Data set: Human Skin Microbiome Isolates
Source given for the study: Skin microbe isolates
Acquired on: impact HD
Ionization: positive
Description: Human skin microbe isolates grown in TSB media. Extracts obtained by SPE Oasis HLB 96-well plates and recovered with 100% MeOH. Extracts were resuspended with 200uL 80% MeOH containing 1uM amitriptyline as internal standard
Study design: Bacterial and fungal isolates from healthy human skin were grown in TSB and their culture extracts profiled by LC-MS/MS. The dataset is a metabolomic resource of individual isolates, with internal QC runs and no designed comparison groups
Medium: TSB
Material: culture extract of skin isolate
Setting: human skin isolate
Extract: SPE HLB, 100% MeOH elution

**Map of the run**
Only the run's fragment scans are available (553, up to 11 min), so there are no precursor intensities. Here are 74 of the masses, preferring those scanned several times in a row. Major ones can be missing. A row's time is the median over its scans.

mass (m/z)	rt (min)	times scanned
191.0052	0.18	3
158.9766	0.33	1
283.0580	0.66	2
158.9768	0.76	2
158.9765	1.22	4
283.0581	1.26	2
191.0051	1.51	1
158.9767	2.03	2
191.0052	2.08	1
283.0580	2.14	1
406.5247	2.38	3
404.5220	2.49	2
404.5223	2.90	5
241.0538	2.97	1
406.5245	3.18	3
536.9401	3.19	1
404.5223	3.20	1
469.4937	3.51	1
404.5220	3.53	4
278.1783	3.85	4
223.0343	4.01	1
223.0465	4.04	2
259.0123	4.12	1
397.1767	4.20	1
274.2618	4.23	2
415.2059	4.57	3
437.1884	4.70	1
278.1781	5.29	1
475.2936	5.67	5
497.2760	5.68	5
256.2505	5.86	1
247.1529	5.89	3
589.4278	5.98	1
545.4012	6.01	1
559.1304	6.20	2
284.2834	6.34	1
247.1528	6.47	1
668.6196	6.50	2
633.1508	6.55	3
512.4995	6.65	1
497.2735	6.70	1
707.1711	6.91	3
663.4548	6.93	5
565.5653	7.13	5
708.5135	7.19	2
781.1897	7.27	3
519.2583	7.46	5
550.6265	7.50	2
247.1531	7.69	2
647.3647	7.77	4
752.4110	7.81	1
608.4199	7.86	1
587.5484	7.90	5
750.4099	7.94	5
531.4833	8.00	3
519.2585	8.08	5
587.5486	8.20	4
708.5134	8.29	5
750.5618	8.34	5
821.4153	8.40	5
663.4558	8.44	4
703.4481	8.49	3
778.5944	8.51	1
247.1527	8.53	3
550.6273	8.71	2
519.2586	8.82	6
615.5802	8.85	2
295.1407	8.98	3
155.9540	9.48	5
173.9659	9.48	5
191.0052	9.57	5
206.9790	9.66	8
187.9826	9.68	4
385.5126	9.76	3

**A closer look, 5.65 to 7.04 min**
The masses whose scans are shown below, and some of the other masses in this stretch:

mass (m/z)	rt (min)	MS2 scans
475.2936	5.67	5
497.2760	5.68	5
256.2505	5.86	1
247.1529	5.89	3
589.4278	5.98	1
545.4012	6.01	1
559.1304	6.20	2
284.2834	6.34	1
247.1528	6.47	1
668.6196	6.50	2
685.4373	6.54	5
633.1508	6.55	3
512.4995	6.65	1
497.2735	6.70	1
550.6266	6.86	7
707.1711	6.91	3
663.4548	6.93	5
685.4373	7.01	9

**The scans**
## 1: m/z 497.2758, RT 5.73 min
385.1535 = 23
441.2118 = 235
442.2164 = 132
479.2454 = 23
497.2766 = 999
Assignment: Tentative composition C26H34N8NaO+. A better scan would help confirm this.
Peak formulas, by exact mass:
  441.2118 C22H26N8NaO+ loss of C4H8
  497.2766 C26H34N8NaO+ precursor

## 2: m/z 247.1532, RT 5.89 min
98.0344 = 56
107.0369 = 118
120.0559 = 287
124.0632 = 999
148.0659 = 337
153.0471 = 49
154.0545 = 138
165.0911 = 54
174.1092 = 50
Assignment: Formula: undetermined. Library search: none.

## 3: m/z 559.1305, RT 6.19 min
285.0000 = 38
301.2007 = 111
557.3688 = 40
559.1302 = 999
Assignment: Tentative composition C26H25ClN6NaO3S+. A better scan would help confirm this.

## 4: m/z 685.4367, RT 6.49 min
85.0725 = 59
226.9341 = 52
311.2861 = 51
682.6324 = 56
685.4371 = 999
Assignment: Tentative composition C42H63NaO4P+. A better scan would help confirm this.

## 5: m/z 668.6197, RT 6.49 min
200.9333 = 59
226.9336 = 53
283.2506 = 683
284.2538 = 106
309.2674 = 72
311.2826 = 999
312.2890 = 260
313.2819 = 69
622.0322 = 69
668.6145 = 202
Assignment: Tentative composition C41H82NO5+. A better scan would help confirm this.
Peak formulas, by exact mass:
  312.2890 C19H38NO2+
  668.6145 C41H82NO5+ precursor

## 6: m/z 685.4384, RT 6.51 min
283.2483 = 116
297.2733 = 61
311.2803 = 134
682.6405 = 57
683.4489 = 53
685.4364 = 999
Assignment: Tentative composition C42H63NaO4P+. Another ion of the same compound would help confirm this.

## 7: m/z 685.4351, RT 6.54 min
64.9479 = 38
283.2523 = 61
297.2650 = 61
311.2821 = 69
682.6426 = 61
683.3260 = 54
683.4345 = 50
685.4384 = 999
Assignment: Tentative composition C42H63NaO4P+. A better scan would help confirm this.

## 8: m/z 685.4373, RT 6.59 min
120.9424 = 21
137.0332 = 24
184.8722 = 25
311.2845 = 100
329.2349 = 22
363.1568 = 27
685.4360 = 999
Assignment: Tentative composition C42H63NaO4P+. A better scan would help confirm this.

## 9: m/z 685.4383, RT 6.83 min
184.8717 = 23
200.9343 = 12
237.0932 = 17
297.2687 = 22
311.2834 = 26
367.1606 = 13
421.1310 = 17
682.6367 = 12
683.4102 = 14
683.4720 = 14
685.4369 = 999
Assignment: Tentative composition C42H63NaO4P+. Another ion of the same compound would help confirm this.

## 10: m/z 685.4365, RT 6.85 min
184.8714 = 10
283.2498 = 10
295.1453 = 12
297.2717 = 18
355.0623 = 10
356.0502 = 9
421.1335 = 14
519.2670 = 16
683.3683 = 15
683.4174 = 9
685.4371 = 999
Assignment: Ion formula C42H63NaO4P+; adduct and structure open. Another ion of the same compound would help confirm this.

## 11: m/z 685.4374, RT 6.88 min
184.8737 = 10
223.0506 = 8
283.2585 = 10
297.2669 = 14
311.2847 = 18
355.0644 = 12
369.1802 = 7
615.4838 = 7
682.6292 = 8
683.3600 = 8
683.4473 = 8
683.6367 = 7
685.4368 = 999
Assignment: Ion formula C42H63NaO4P+; adduct and structure open. Another ion of the same compound would help confirm this.

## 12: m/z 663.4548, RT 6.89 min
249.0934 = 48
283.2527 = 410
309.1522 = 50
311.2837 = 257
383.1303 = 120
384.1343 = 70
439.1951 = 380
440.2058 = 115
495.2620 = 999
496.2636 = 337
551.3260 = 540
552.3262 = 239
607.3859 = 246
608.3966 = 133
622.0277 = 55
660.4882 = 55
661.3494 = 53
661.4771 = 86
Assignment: Tentatively Tris(2,4-di-tert-butylphenyl)phosphate, CC(C)(C)c1ccc(OP(=O)(Oc2ccc(C(C)(C)C)cc2C(C)(C)C)Oc2ccc(C(C)(C)C)cc2C(C)(C)C)c(C(C)(C)C)c1 (C42H63O4P, [M+H]+).

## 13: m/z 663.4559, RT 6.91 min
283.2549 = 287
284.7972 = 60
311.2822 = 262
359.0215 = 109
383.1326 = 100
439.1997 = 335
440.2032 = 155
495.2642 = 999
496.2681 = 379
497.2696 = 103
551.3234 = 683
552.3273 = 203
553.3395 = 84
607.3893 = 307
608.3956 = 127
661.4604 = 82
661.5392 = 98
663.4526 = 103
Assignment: Ion formula C42H64O4P+; adduct and structure open. A better scan would help confirm this.

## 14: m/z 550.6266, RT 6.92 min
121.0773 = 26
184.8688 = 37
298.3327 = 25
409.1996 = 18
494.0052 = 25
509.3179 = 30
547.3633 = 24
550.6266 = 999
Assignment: Likely inorganic or metal-containing ion. A better scan would help confirm this.

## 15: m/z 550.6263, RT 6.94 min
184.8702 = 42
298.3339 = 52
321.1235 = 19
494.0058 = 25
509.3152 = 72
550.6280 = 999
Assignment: Likely inorganic or metal-containing ion. A better scan would help confirm this.

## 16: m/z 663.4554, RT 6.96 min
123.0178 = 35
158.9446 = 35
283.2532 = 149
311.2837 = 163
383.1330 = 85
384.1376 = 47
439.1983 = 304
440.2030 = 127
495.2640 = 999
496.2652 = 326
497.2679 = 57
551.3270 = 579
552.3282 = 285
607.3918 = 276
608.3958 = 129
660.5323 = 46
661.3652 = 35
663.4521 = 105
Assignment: Ion formula C42H64O4P+; adduct and structure open. A better scan would help confirm this.

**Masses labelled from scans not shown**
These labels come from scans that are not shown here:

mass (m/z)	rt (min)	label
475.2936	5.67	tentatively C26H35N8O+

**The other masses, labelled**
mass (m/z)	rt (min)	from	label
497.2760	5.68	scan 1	tentatively C26H34N8NaO+
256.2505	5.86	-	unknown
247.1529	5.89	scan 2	unknown
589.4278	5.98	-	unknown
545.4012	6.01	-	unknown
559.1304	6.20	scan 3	tentatively C26H25ClN6NaO3S+
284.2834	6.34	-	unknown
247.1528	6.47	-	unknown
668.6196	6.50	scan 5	tentatively C41H82NO5+
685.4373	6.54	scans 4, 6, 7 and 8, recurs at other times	tentatively C42H63NaO4P+ (perhaps background, or a peak's tail)
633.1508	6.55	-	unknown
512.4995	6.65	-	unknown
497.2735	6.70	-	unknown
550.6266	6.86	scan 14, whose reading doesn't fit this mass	unknown
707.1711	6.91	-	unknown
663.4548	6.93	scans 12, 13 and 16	tentatively Tris(2,4-di-tert-butylphenyl)phosphate, C42H63O4P [M+H]+, usually a lab contaminant
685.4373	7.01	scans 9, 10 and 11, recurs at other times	tentatively C42H63NaO4P+ (perhaps background, or a peak's tail)